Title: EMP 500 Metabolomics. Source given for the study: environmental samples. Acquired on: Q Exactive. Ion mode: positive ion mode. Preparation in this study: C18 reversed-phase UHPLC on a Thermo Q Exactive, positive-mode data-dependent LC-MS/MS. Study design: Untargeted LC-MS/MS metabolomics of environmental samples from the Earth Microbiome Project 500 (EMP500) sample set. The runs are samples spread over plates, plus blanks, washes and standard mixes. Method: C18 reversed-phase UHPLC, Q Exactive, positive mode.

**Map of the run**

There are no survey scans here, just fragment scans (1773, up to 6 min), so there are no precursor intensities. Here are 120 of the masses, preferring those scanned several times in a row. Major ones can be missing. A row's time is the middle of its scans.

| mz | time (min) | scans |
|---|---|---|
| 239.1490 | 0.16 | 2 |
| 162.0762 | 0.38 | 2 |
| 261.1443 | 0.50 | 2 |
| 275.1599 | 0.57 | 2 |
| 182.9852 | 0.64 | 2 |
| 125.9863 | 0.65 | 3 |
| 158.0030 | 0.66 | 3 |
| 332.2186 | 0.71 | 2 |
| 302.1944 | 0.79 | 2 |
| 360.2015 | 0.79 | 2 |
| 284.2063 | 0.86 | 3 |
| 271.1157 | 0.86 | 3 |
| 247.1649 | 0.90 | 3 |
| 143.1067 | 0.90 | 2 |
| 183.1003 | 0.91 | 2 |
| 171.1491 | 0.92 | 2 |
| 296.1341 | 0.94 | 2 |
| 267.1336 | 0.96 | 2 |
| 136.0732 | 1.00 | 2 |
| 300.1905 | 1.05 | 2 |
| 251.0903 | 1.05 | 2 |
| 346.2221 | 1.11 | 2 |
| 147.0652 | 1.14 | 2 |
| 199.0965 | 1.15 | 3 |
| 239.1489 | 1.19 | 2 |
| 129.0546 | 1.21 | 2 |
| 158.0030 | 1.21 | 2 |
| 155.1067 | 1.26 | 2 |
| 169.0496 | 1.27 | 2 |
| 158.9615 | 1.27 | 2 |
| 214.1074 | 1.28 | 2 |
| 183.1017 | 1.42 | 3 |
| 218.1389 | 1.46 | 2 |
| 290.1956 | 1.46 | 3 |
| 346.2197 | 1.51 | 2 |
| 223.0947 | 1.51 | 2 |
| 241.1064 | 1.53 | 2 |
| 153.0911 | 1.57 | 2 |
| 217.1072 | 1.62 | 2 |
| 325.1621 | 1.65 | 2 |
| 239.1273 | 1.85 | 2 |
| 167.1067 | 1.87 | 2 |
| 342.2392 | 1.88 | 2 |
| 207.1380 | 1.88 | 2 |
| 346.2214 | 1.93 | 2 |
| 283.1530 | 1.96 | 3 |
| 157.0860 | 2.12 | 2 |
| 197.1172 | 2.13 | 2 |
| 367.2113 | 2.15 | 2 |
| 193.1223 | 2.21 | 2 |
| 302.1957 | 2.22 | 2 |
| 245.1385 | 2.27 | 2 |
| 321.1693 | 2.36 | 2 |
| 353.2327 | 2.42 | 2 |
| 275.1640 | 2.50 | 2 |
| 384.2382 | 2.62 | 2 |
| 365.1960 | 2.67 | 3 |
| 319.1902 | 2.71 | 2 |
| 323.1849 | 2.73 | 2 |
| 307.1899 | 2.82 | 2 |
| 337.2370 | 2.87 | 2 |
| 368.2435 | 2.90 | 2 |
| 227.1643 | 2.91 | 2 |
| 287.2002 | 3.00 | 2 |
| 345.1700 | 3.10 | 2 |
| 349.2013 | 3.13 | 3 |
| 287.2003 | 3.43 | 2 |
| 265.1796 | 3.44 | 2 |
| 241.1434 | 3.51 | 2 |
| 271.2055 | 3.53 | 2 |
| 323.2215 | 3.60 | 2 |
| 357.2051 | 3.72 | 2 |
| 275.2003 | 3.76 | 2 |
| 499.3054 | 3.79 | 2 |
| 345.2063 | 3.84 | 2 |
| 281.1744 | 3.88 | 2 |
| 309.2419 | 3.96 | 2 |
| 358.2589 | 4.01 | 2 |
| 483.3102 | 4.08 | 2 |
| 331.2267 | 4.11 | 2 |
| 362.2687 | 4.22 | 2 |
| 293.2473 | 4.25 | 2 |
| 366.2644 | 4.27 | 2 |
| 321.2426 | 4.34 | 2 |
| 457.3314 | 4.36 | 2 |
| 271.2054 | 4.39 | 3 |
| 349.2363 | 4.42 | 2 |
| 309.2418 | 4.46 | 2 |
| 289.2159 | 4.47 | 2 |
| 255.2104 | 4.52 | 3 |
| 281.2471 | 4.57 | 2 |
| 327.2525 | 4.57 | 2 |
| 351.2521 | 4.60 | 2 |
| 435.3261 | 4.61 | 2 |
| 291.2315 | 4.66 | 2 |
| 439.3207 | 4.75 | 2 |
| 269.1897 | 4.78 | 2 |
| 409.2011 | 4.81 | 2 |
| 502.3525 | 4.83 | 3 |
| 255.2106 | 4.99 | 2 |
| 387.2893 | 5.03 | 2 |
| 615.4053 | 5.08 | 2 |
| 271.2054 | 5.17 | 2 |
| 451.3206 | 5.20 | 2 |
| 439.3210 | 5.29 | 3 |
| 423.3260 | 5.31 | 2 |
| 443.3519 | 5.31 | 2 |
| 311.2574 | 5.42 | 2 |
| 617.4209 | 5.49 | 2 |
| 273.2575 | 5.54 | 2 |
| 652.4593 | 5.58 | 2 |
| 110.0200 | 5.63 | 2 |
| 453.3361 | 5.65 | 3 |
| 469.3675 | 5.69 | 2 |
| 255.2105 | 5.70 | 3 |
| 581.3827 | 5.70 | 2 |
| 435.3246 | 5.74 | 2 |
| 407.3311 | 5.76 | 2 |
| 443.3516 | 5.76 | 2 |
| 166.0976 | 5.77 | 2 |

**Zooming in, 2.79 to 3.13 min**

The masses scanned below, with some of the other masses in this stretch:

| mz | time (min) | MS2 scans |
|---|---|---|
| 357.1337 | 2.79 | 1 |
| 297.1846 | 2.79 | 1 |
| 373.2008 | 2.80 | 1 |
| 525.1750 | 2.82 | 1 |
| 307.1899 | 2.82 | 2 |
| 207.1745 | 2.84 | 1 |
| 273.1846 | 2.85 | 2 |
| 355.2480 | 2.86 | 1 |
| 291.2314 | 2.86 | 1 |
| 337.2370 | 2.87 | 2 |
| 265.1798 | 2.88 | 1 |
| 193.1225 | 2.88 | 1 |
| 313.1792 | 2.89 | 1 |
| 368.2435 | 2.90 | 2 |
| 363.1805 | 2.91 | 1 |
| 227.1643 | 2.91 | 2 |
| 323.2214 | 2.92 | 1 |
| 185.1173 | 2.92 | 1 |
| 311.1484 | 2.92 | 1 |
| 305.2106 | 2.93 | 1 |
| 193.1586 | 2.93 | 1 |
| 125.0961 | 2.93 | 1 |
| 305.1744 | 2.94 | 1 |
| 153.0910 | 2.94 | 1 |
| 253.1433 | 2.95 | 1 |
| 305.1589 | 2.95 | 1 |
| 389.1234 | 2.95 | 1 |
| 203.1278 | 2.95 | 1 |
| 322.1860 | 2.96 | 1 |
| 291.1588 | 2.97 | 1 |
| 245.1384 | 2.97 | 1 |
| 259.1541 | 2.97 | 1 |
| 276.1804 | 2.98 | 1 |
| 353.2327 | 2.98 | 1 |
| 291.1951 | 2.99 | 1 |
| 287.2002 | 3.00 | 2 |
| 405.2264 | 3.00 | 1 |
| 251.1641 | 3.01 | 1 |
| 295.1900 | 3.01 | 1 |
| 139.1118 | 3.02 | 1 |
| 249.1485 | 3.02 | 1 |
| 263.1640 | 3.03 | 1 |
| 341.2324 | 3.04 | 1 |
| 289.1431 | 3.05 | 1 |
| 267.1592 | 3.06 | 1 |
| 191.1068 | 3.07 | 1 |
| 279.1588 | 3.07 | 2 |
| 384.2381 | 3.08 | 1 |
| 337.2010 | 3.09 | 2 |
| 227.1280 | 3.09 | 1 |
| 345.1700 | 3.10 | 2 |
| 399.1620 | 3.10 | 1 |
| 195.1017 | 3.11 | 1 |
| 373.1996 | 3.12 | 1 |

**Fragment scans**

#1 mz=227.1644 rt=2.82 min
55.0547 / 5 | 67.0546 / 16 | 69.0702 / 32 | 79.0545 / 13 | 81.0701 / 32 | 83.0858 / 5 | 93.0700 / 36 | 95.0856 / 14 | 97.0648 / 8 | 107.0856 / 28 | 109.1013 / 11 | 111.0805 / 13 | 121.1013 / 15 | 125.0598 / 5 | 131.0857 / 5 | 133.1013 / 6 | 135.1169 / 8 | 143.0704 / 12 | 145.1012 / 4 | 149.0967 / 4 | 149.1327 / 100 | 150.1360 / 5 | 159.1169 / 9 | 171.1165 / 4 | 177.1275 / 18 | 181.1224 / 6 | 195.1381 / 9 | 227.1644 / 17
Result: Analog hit: Dodecanedioic acid | O=C(O)CCCCCCCCCCC(=O)O | [M+H-H2O]+ | delta +14.0157 | +CH2. Ion formula C13H23O3+. The formula is firmer than the structure.
Peaks: 55.0547: C4H7+ | 67.0546: C5H7+ | 69.0702: C5H9+ | 79.0545: C6H7+ | 81.0701: C6H9+ | 83.0858: C6H11+ | 93.0700: C7H9+ | 95.0856: C7H11+ | 97.0648: C6H9O+ | 107.0856: C8H11+ | 109.1013: C8H13+ | 111.0805: C7H11O+ | 149.1327: C11H17+ (C2H6O3 lost) | 227.1644: precursor

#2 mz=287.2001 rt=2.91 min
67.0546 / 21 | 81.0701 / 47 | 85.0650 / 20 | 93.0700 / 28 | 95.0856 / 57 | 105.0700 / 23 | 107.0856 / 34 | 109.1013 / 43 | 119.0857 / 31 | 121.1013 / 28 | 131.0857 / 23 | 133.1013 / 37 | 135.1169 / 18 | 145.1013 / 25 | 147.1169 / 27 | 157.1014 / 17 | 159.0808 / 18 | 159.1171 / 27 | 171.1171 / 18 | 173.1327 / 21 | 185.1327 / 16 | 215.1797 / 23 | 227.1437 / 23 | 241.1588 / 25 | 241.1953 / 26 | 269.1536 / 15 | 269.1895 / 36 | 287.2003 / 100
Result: Neutral losses: H2O to 269.1895, CH2O2 to 241.1953, C2H6O to 241.1588. Low-mass fragments fit 171.1171 C13H15+, 157.1014 C12H13+, 119.0857 C9H11+, 109.1013 C8H13+, 107.0856 C8H11+, 105.0700 C8H9+, 95.0856 C7H11+, 93.0700 C7H9+, 85.0650 C5H9O+, 81.0701 C6H9+, 67.0546 C5H7+.

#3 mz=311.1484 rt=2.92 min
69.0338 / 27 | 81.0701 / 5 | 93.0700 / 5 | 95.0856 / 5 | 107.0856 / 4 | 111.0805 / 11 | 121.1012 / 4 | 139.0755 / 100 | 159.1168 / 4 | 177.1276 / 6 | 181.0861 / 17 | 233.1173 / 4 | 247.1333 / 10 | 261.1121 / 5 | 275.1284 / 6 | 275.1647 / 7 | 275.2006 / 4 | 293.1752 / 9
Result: Ion C16H23O6+, likely [M+H]+ of C16H22O6; structure open. Estimated probability 0.82.
Peaks: 69.0338: C4H5O+ | 81.0701: C6H9+ | 93.0700: C7H9+ | 95.0856: C7H11+ | 107.0856: C8H11+ | 111.0805: C7H11O+ | 139.0755: C8H11O2+ | 177.1276: C12H17O+ | 181.0861: C10H13O3+ | 233.1173: C14H17O3+ (C2H6O3 lost) | 247.1333: C15H19O3+ (CH2O2 + H2O lost) | 261.1121: C15H17O4+ | 275.1284: C16H19O4+ (2 H2O lost)

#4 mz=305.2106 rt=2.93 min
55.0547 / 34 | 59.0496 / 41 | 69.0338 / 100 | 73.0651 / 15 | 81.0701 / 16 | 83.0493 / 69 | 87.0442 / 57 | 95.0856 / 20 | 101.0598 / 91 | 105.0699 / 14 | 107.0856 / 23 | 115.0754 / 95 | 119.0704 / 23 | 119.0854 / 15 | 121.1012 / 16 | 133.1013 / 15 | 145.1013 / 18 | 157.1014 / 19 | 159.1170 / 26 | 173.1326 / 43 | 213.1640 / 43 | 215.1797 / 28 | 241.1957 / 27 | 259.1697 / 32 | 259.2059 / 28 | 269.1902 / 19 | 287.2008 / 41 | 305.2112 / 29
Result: Composition C19H29O3+; not identified further. Estimated probability 0.99.
Peaks: 55.0547: C4H7+ | 59.0496: C3H7O+ | 69.0338: C4H5O+ | 73.0651: C4H9O+ | 81.0701: C6H9+ | 83.0493: C5H7O+ | 87.0442: C4H7O2+ | 95.0856: C7H11+ | 101.0598: C5H9O2+ | 105.0699: C8H9+ | 107.0856: C8H11+ | 115.0754: C6H11O2+ | 119.0704: C5H11O3+ | 119.0854: C9H11+ | 157.1014: C12H13+ | 213.1640: C16H21+ (C3H8O3 lost) | 215.1797: C16H23+ (C3H6O3 lost) | 241.1957: C18H25+ (CH2O2 + H2O lost) | 259.1697: C17H23O2+ (C2H6O lost) | 259.2059: C18H27O+ (CH2O2 lost) | 269.1902: C19H25O+ (2 H2O lost) | 287.2008: C19H27O2+ (H2O lost) | 305.2112: precursor

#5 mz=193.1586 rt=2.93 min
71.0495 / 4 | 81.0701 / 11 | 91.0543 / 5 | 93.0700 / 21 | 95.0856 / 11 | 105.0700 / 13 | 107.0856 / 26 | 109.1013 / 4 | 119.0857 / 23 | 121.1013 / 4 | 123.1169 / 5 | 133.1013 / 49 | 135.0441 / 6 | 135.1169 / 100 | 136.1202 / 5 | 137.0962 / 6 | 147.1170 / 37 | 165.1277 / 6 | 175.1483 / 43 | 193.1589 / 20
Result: Ion C13H21O+, likely [M+H]+ of C13H20O; structure open. Estimated probability 0.79.
Candidates for C13H20O [M+H]+, with the chance of each: Ionone, CC(=O)C=CC1C(C)=CCCC1(C)C: 0.10 | 1-(3-methyl-6-prop-1-en-2-ylcyclohex-2-en-1-yl)propan-2-one, C=C(C)C1CCC(C)=CC1CC(C)=O: 0.05 | pseudoionone, CC(=O)C=CC=C(C)CCC=C(C)C: 0.04 | something else: 0.81
Peaks: 71.0495: C4H7O+ | 81.0701: C6H9+ | 91.0543: C7H7+ | 93.0700: C7H9+ | 95.0856: C7H11+ (C6H10O lost) | 105.0700: C8H9+ (C5H12O lost) | 107.0856: C8H11+ (C5H10O lost) | 109.1013: C8H13+ (C5H8O lost) | 119.0857: C9H11+ (C4H10O lost) | 137.0962: C9H13O+ (C4H8 lost) | 165.1277: C11H17O+ (C2H4 lost) | 175.1483: C13H19+ (H2O lost) | 193.1589: precursor

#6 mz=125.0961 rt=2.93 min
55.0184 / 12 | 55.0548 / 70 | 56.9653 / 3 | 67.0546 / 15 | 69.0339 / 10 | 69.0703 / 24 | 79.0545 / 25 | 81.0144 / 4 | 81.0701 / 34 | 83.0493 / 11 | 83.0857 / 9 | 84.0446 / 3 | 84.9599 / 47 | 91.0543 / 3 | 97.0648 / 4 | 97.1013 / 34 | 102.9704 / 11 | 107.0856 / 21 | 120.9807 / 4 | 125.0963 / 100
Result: Composition C8H13O+; not identified further. Possibly formed in the source. Estimated probability 1.00.
Peaks: 55.0184: C3H3O+ (C5H10 lost) | 55.0548: C4H7+ (C4H6O lost) | 67.0546: C5H7+ (C3H6O lost) | 69.0339: C4H5O+ (C4H8 lost) | 69.0703: C5H9+ (C3H4O lost) | 79.0545: C6H7+ (C2H6O lost) | 81.0701: C6H9+ (C2H4O lost) | 83.0493: C5H7O+ (C3H6 lost) | 83.0857: C6H11+ (C2H2O lost) | 91.0543: C7H7+ | 97.0648: C6H9O+ (C2H4 lost) | 97.1013: C7H13+ (CO lost) | 107.0856: C8H11+ (H2O lost) | 125.0963: precursor

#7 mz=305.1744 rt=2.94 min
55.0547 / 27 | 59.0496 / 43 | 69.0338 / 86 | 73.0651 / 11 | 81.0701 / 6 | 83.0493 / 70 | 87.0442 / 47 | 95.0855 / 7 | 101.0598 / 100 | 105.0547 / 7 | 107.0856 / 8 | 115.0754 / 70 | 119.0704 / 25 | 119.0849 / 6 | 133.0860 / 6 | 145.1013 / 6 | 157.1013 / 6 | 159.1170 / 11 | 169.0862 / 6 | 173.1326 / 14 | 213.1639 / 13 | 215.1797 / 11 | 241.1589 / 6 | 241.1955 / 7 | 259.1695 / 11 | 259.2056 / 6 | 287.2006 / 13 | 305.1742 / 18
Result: Tentative composition C18H25O4+. This ion alone may not settle the call. Estimated probability 0.80.
Peaks: 55.0547: C4H7+ | 59.0496: C3H7O+ | 69.0338: C4H5O+ | 73.0651: C4H9O+ | 81.0701: C6H9+ | 83.0493: C5H7O+ | 87.0442: C4H7O2+ | 95.0855: C7H11+ | 101.0598: C5H9O2+ | 105.0547: C4H9O3+ | 107.0856: C8H11+ | 115.0754: C6H11O2+ | 119.0704: C5H11O3+ | 119.0849: C9H11+ | 157.1013: C12H13+ | 169.0862: C9H13O3+ | 213.1639: C16H21+ (C2H4O4 lost) | 215.1797: C16H23+ (C2H2O4 lost) | 241.1589: C17H21O+ (CH2O2 + H2O lost) | 259.1695: C17H23O2+ (CH2O2 lost) | 305.1742: precursor

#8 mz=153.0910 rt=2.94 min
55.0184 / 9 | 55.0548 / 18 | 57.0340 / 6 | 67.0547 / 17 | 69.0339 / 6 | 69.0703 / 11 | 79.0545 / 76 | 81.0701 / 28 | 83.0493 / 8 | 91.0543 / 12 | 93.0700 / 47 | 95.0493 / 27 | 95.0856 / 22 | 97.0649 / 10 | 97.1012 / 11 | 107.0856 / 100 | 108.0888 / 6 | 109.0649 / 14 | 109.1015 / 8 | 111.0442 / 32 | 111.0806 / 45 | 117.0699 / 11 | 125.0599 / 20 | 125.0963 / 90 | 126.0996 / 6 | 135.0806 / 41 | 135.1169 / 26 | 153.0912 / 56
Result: Composition C9H13O2+; not identified further. Possibly formed in the source. Estimated probability 1.00.
Peaks: 55.0184: C3H3O+ (C6H10O lost) | 55.0548: C4H7+ (C5H6O2 lost) | 57.0340: C3H5O+ (C6H8O lost) | 67.0547: C5H7+ (C4H6O2 lost) | 69.0339: C4H5O+ (C5H8O lost) | 69.0703: C5H9+ (C4H4O2 lost) | 79.0545: C6H7+ (C3H6O2 lost) | 81.0701: C6H9+ (C3H4O2 lost) | 83.0493: C5H7O+ (C4H6O lost) | 91.0543: C7H7+ (C2H6O2 lost) | 93.0700: C7H9+ (C2H4O2 lost) | 95.0493: C6H7O+ (C3H6O lost) | 95.0856: C7H11+ (C2H2O2 lost) | 97.0649: C6H9O+ (C3H4O lost) | 97.1012: C7H13+ (C2O2 lost) | 107.0856: C8H11+ (CH2O2 lost) | 109.0649: C7H9O+ (C2H4O lost) | 109.1015: C8H13+ (CO2 lost) | 111.0442: C6H7O2+ (C3H6 lost) | 111.0806: C7H11O+ (C2H2O lost) | 117.0699: C9H9+ (2 H2O lost) | 125.0599: C7H9O2+ (C2H4 lost) | 125.0963: C8H13O+ (CO lost) | 135.0806: C9H11O+ (H2O lost) | 153.0912: precursor

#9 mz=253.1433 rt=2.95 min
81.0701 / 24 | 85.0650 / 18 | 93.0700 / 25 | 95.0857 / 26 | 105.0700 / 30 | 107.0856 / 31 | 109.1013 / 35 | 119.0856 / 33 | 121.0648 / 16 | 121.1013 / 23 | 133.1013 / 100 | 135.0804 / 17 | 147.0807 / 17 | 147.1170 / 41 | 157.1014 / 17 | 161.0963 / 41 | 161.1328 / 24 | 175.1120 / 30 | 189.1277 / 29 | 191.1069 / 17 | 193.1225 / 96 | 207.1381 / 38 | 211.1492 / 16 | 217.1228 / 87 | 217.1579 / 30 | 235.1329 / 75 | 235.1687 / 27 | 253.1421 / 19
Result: Composition C14H21O4+; not identified further. Estimated probability 1.00.
Peaks: 81.0701: C6H9+ | 85.0650: C5H9O+ | 93.0700: C7H9+ | 95.0857: C7H11+ | 105.0700: C8H9+ | 107.0856: C8H11+ | 109.1013: C8H13+ | 119.0856: C9H11+ | 121.0648: C8H9O+ | 135.0804: C9H11O+ | 147.0807: C10H11O+ | 157.1014: C12H13+ | 161.0963: C11H13O+ (C3H8O3 lost) | 161.1328: C12H17+ (C2H4O4 lost) | 175.1120: C12H15O+ (C2H6O3 lost) | 189.1277: C13H17O+ (CH2O2 + H2O lost) | 191.1069: C12H15O2+ (C2H6O2 lost) | 193.1225: C12H17O2+ (C2H4O2 lost) | 207.1381: C13H19O2+ (CH2O2 lost) | 217.1228: C14H17O2+ (2 H2O lost) | 235.1329: C14H19O3+ (H2O lost) | 253.1421: precursor

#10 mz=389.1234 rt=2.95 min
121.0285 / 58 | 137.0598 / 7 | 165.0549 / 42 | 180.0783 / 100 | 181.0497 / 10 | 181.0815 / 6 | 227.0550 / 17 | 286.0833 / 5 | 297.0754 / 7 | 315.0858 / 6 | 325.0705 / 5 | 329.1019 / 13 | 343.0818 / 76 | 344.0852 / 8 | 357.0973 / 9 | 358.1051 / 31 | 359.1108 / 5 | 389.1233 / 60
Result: Tentative composition C20H21O8+. Estimated probability 0.75.
Peaks: 121.0285: C7H5O2+ | 137.0598: C8H9O2+ | 165.0549: C9H9O3+ | 180.0783: C10H12O3+• | 181.0497: C9H9O4+ | 227.0550: C10H11O6+ | 297.0754: C17H13O5+ (C3H8O3 lost) | 315.0858: C17H15O6+ (C3H6O2 lost) | 325.0705: C18H13O6+ | 329.1019: C18H17O6+ (C2H4O2 lost) | 343.0818: C18H15O7+ (C2H6O lost) | 357.0973: C19H17O7+ (CH4O lost) | 358.1051: C19H18O7+• | 389.1233: precursor

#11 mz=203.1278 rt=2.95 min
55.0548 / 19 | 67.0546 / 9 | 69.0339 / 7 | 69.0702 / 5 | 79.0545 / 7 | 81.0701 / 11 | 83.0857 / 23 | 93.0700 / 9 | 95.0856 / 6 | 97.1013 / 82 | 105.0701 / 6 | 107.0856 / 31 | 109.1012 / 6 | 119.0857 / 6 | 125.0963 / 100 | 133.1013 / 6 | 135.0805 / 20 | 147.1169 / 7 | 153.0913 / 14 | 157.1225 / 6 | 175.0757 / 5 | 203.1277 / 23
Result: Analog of Azelaic acid (O=C(O)CCCCCCCC(=O)O); mass difference +14.0157, +CH2. Ion C10H19O4+, neutral C10H18O4. Suggests one more CH2 (methylated form or homolog). The formula is firmer than the structure.
Peaks: 55.0548: C4H7+ | 67.0546: C5H7+ | 69.0339: C4H5O+ | 69.0702: C5H9+ | 79.0545: C6H7+ | 81.0701: C6H9+ | 83.0857: C6H11+ | 93.0700: C7H9+ | 95.0856: C7H11+ | 97.1013: C7H13+ | 105.0701: C8H9+ | 107.0856: C8H11+ | 109.1012: C8H13+ (C2H6O4 lost) | 125.0963: C8H13O+ (C2H6O3 lost) | 135.0805: C9H11O+ | 153.0913: C9H13O2+ | 157.1225: C9H17O2+ (CH2O2 lost) | 203.1277: precursor

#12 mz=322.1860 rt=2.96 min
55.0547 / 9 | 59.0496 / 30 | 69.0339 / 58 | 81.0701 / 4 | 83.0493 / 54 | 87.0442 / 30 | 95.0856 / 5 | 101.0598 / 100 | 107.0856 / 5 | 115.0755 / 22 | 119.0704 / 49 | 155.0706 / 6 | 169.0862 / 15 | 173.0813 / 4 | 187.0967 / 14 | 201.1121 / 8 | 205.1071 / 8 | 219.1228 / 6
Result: Ion C14H28NO7+, likely [M+NH4]+ of C14H24O7; structure open. Estimated probability 0.98. Class: Carboxylic acids and derivatives.
Candidates for C14H24O7 [M+NH4]+, with the chance of each: COC(=O)CC(C)OC(=O)CC(C)OC(=O)CC(C)OC: 0.14 | CCC(CC(=O)OC(C)CC(=O)OC)OC(=O)CC(C)O (in silico): 0.03 | something else: 0.83
Peaks: 55.0547: C4H7+ | 59.0496: C3H7O+ | 69.0339: C4H5O+ | 81.0701: C6H9+ | 83.0493: C5H7O+ | 87.0442: C4H7O2+ | 95.0856: C7H11+ | 101.0598: C5H9O2+ | 107.0856: C8H11+ | 115.0755: C6H11O2+ | 119.0704: C5H11O3+ | 155.0706: C8H11O3+ | 169.0862: C9H13O3+ | 173.0813: C8H13O4+ | 187.0967: C9H15O4+ | 201.1121: C10H17O4+ | 205.1071: C9H17O5+ | 219.1228: C10H19O5+

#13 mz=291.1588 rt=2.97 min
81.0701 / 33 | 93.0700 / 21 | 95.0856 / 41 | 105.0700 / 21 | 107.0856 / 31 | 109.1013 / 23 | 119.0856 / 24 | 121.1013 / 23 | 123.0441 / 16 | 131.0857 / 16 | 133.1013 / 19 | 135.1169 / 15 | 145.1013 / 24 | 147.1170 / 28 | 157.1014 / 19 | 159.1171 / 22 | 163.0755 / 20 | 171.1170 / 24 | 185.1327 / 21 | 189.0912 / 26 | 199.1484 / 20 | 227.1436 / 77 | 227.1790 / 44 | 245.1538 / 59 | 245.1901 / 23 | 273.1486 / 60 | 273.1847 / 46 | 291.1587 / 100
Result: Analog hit: Damsin | C=C1C(=O)OC2C1CCC(C)C1CCC(=O)C12C | [M+H]+ | delta +42.0106 | +C2H2O. So [M+H]+ of C17H22O4. The formula is firmer than the structure.
Peaks: 81.0701: C6H9+ | 93.0700: C7H9+ | 95.0856: C7H11+ | 105.0700: C8H9+ | 107.0856: C8H11+ | 119.0856: C9H11+ | 157.1014: C12H13+ | 163.0755: C10H11O2+ | 171.1170: C13H15+ | 185.1327: C14H17+ | 189.0912: C12H13O2+ | 227.1436: C16H19O+ (CH2O2 + H2O lost) | 245.1538: C16H21O2+ (CH2O2 lost) | 273.1486: C17H21O3+ (H2O lost) | 291.1587: precursor

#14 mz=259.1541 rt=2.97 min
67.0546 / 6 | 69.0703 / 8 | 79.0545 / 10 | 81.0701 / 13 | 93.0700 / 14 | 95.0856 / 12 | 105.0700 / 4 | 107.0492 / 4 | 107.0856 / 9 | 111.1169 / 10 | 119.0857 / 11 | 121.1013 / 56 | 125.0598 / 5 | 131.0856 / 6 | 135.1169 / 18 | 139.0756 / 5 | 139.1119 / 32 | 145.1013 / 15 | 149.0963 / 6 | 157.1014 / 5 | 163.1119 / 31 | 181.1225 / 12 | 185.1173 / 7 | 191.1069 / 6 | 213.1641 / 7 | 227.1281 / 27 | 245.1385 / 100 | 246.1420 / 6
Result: Ion C13H23O5+, likely [M+H]+ of C13H22O5; structure open. Estimated probability 0.95.
Peaks: 67.0546: C5H7+ | 69.0703: C5H9+ | 79.0545: C6H7+ | 81.0701: C6H9+ | 93.0700: C7H9+ | 95.0856: C7H11+ | 105.0700: C8H9+ | 107.0492: C7H7O+ | 107.0856: C8H11+ | 111.1169: C8H15+ | 119.0857: C9H11+ | 125.0598: C7H9O2+ | 139.0756: C8H11O2+ | 139.1119: C9H15O+ | 157.1014: C12H13+ | 163.1119: C11H15O+ | 181.1225: C11H17O2+ (C2H6O3 lost) | 185.1173: C10H17O3+ (C3H6O2 lost) | 191.1069: C12H15O2+ | 227.1281: C12H19O4+ (CH4O lost) | 245.1385: C12H21O5+ (CH2 lost)

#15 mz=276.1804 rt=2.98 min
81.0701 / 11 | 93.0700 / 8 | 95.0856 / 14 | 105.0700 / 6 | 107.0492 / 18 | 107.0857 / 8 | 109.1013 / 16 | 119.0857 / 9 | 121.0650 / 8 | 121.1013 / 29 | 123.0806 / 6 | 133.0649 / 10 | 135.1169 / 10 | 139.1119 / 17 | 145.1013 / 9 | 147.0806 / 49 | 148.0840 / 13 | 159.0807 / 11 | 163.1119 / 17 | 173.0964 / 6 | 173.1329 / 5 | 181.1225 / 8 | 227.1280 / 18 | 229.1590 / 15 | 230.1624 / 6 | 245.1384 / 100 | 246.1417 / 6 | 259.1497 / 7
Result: Comes out with scan 14, and the two masses fit one molecule, C13H22O5, as [M+H]+ there and [M+NH4]+ here. That would make the ion C13H26NO5+.
Peaks: 81.0701: C6H9+ | 93.0700: C7H9+ | 95.0856: C7H11+ | 105.0700: C8H9+ | 107.0492: C7H7O+ | 107.0857: C8H11+ | 109.1013: C8H13+ | 119.0857: C9H11+ | 121.0650: C8H9O+ | 123.0806: C8H11O+ | 133.0649: C9H9O+ | 139.1119: C9H15O+ | 147.0806: C10H11O+ | 159.0807: C11H11O+ | 163.1119: C11H15O+ | 173.0964: C12H13O+ | 181.1225: C11H17O2+ | 227.1280: C12H19O4+ | 245.1384: C12H21O5+ (CH5N lost)

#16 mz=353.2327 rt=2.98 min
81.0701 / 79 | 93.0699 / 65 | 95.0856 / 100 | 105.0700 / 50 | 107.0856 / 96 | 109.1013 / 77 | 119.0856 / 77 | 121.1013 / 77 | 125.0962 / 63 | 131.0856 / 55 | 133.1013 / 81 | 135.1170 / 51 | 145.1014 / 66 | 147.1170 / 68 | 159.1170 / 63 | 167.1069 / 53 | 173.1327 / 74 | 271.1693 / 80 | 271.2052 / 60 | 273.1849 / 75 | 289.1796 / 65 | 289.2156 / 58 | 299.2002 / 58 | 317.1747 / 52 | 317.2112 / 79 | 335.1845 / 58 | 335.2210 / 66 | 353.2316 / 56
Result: Ion C20H33O5+, likely [M+H]+ of C20H32O5; structure open. Estimated probability 0.80.
Peaks: 81.0701: C6H9+ | 93.0699: C7H9+ | 95.0856: C7H11+ | 105.0700: C8H9+ | 107.0856: C8H11+ | 109.1013: C8H13+ | 119.0856: C9H11+ | 125.0962: C8H13O+ | 167.1069: C10H15O2+ | 271.1693: C18H23O2+ | 271.2052: C19H27O+ | 273.1849: C18H25O2+ | 289.1796: C18H25O3+ | 289.2156: C19H29O2+ (CH2O2 + H2O lost) | 299.2002: C20H27O2+ (3 H2O lost) | 317.2112: C20H29O3+ (2 H2O lost) | 335.2210: C20H31O4+ (H2O lost) | 353.2316: precursor

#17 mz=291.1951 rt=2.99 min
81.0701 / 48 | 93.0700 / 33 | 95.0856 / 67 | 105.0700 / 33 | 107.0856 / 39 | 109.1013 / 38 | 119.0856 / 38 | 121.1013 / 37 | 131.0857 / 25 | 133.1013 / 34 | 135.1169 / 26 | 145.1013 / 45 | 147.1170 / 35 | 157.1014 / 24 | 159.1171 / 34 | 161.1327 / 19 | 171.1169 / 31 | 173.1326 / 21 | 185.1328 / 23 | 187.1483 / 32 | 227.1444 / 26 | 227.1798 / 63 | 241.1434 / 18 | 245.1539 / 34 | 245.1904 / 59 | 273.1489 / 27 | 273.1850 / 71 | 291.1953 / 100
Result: Composition C18H27O3+; not identified further. Estimated probability 1.00.
Peaks: 81.0701: C6H9+ | 93.0700: C7H9+ | 95.0856: C7H11+ | 105.0700: C8H9+ | 107.0856: C8H11+ | 109.1013: C8H13+ | 119.0856: C9H11+ | 157.1014: C12H13+ | 161.1327: C12H17+ | 171.1169: C13H15+ | 185.1328: C14H17+ | 187.1483: C14H19+ | 227.1798: C17H23+ (CH2O2 + H2O lost) | 245.1539: C16H21O2+ (C2H6O lost) | 245.1904: C17H25O+ (CH2O2 lost) | 273.1850: C18H25O2+ (H2O lost) | 291.1953: precursor

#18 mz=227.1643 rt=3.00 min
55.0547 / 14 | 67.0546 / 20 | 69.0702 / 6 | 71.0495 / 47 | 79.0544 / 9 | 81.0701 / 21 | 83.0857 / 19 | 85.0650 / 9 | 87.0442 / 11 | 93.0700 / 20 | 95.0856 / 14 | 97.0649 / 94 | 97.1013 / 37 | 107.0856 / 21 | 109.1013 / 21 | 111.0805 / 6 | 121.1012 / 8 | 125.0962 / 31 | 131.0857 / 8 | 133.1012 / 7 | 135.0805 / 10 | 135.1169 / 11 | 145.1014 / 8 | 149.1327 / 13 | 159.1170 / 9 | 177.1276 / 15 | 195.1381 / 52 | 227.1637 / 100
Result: Composition C13H23O3+; not identified further. Estimated probability 1.00.
Peaks: 55.0547: C4H7+ | 67.0546: C5H7+ | 69.0702: C5H9+ | 71.0495: C4H7O+ | 79.0544: C6H7+ | 81.0701: C6H9+ | 83.0857: C6H11+ | 85.0650: C5H9O+ | 87.0442: C4H7O2+ | 93.0700: C7H9+ | 95.0856: C7H11+ | 97.0649: C6H9O+ | 97.1013: C7H13+ | 107.0856: C8H11+ | 109.1013: C8H13+ | 111.0805: C7H11O+ | 125.0962: C8H13O+ | 149.1327: C11H17+ (C2H6O3 lost) | 177.1276: C12H17O+ | 195.1381: C12H19O2+ (CH4O lost) | 227.1637: precursor

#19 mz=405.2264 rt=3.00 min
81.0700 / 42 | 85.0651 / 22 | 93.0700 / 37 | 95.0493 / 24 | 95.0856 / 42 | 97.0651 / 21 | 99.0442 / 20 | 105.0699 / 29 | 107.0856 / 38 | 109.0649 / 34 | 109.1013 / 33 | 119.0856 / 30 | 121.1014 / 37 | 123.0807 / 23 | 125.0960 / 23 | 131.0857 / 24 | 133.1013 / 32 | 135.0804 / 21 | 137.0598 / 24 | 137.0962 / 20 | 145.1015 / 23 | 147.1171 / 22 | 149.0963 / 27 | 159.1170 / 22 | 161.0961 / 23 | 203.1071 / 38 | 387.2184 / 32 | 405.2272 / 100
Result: Level 4: C23H33O6+.
Peaks: 81.0700: C6H9+ | 85.0651: C5H9O+ | 93.0700: C7H9+ | 95.0493: C6H7O+ | 95.0856: C7H11+ | 97.0651: C6H9O+ | 99.0442: C5H7O2+ | 105.0699: C8H9+ | 107.0856: C8H11+ | 109.0649: C7H9O+ | 109.1013: C8H13+ | 119.0856: C9H11+ | 123.0807: C8H11O+ | 125.0960: C8H13O+ | 135.0804: C9H11O+ | 137.0598: C8H9O2+ | 137.0962: C9H13O+ | 161.0961: C11H13O+ | 203.1071: C13H15O2+ | 387.2184: C23H31O5+ (H2O lost) | 405.2272: precursor

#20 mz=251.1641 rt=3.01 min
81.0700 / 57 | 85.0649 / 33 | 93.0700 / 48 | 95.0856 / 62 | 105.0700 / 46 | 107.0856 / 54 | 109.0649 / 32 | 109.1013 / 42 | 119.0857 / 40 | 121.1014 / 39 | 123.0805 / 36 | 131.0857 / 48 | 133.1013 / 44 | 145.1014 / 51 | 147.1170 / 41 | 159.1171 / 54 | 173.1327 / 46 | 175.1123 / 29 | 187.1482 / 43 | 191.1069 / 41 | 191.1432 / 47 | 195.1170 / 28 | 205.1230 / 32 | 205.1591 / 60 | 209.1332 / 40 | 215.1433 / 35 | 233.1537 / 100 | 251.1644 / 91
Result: Ion C15H23O3+, likely [M+H]+ of C15H22O3; structure open. Estimated probability 0.75.
Peaks: 81.0700: C6H9+ | 85.0649: C5H9O+ | 93.0700: C7H9+ | 95.0856: C7H11+ | 105.0700: C8H9+ | 107.0856: C8H11+ | 109.0649: C7H9O+ | 109.1013: C8H13+ | 119.0857: C9H11+ | 123.0805: C8H11O+ | 175.1123: C12H15O+ (C3H8O2 lost) | 187.1482: C14H19+ (CH2O2 + H2O lost) | 191.1069: C12H15O2+ (C3H8O lost) | 191.1432: C13H19O+ (C2H4O2 lost) | 205.1230: C13H17O2+ (C2H6O lost) | 205.1591: C14H21O+ (CH2O2 lost) | 215.1433: C15H19O+ (2 H2O lost) | 233.1537: C15H21O2+ (H2O lost) | 251.1644: precursor

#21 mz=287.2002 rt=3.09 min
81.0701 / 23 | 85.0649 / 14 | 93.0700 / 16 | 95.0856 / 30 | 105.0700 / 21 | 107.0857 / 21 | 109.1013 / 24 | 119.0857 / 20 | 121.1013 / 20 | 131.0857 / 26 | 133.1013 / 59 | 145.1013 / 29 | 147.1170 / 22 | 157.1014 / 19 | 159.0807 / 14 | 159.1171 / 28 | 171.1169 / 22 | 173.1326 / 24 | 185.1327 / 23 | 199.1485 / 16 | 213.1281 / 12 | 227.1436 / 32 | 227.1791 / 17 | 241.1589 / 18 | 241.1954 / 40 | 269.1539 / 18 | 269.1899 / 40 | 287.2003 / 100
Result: Composition C19H27O2+; not identified further. Estimated probability 1.00.
Peaks: 81.0701: C6H9+ | 85.0649: C5H9O+ | 93.0700: C7H9+ | 95.0856: C7H11+ | 105.0700: C8H9+ | 107.0857: C8H11+ | 109.1013: C8H13+ | 119.0857: C9H11+ | 157.1014: C12H13+ | 159.0807: C11H11O+ | 171.1169: C13H15+ | 185.1327: C14H17+ | 199.1485: C15H19+ (C4H8O2 lost) | 213.1281: C15H17O+ (C4H10O lost) | 227.1436: C16H19O+ (C3H8O lost) | 227.1791: C17H23+ (C2H4O2 lost) | 241.1589: C17H21O+ (C2H6O lost) | 241.1954: C18H25+ (CH2O2 lost) | 269.1899: C19H25O+ (H2O lost) | 287.2003: precursor

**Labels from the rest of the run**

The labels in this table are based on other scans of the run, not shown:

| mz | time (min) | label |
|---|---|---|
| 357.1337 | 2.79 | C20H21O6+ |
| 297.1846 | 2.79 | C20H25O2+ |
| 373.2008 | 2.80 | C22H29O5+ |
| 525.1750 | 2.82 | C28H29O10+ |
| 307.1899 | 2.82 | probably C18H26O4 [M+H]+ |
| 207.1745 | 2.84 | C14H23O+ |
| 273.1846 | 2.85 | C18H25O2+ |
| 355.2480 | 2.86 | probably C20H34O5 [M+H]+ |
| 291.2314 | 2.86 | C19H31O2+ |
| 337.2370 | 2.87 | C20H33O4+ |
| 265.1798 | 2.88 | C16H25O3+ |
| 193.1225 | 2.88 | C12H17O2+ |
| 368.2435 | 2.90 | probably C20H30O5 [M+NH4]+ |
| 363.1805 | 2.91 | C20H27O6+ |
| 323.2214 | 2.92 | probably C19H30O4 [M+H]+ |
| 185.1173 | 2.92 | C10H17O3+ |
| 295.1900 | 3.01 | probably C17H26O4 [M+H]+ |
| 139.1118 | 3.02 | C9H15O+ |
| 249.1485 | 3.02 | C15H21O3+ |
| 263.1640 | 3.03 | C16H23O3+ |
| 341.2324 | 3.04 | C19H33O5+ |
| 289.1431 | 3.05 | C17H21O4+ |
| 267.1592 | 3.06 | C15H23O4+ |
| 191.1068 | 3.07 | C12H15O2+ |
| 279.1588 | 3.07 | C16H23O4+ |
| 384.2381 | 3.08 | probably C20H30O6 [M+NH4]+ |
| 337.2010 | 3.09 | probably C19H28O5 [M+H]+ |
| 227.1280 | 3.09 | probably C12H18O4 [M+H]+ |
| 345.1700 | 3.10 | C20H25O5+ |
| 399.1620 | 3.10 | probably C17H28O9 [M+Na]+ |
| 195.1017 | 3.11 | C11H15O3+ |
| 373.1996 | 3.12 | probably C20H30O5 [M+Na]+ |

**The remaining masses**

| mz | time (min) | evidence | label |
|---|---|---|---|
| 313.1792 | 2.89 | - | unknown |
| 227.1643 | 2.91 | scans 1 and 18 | C13H23O3+ |
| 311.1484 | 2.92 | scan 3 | probably C16H22O6 [M+H]+ |
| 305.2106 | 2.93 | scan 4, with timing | probably [M+H-H2O]+ of the molecule that gives 323.2214 (C19H30O4) |
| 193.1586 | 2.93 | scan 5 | probably C13H20O [M+H]+ |
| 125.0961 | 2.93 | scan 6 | C8H13O+ |
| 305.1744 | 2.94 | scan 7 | tentatively C18H25O4+ |
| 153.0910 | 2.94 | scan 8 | C9H13O2+ |
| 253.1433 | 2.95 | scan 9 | C14H21O4+ |
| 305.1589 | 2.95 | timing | probably [M+H]+ of the molecule that gives 322.1860 (C14H24O7) |
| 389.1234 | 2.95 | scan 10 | tentatively C20H21O8+ |
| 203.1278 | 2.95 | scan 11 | C10H19O4+ |
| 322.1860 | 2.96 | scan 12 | probably C14H24O7 [M+NH4]+ |
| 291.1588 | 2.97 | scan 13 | probably C17H22O4 [M+H]+ |
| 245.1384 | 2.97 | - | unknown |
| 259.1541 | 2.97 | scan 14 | probably C13H22O5 [M+H]+ |
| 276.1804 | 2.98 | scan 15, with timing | probably [M+NH4]+ of the molecule that gives 259.1541 (C13H22O5) |
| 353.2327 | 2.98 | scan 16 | probably C20H32O5 [M+H]+ |
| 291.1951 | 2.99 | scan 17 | C18H27O3+ |
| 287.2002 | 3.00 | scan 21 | C19H27O2+ |
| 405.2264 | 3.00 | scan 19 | C23H33O6+ |
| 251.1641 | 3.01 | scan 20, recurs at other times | probably C15H22O3 [M+H]+ (perhaps background, or a peak's tail) |

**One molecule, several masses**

- At 2.92 min, 2 masses probably come from one molecule, C19H30O4: 323.2214 [M+H]+ and 305.2106 [M+H-H2O]+.
- At 2.96 min, 2 masses probably come from one molecule, C14H24O7: 322.1860 [M+NH4]+ and 305.1589 [M+H]+.
- At 2.97 min, 2 masses probably come from one molecule, C13H22O5: 259.1541 [M+H]+ and 276.1804 [M+NH4]+.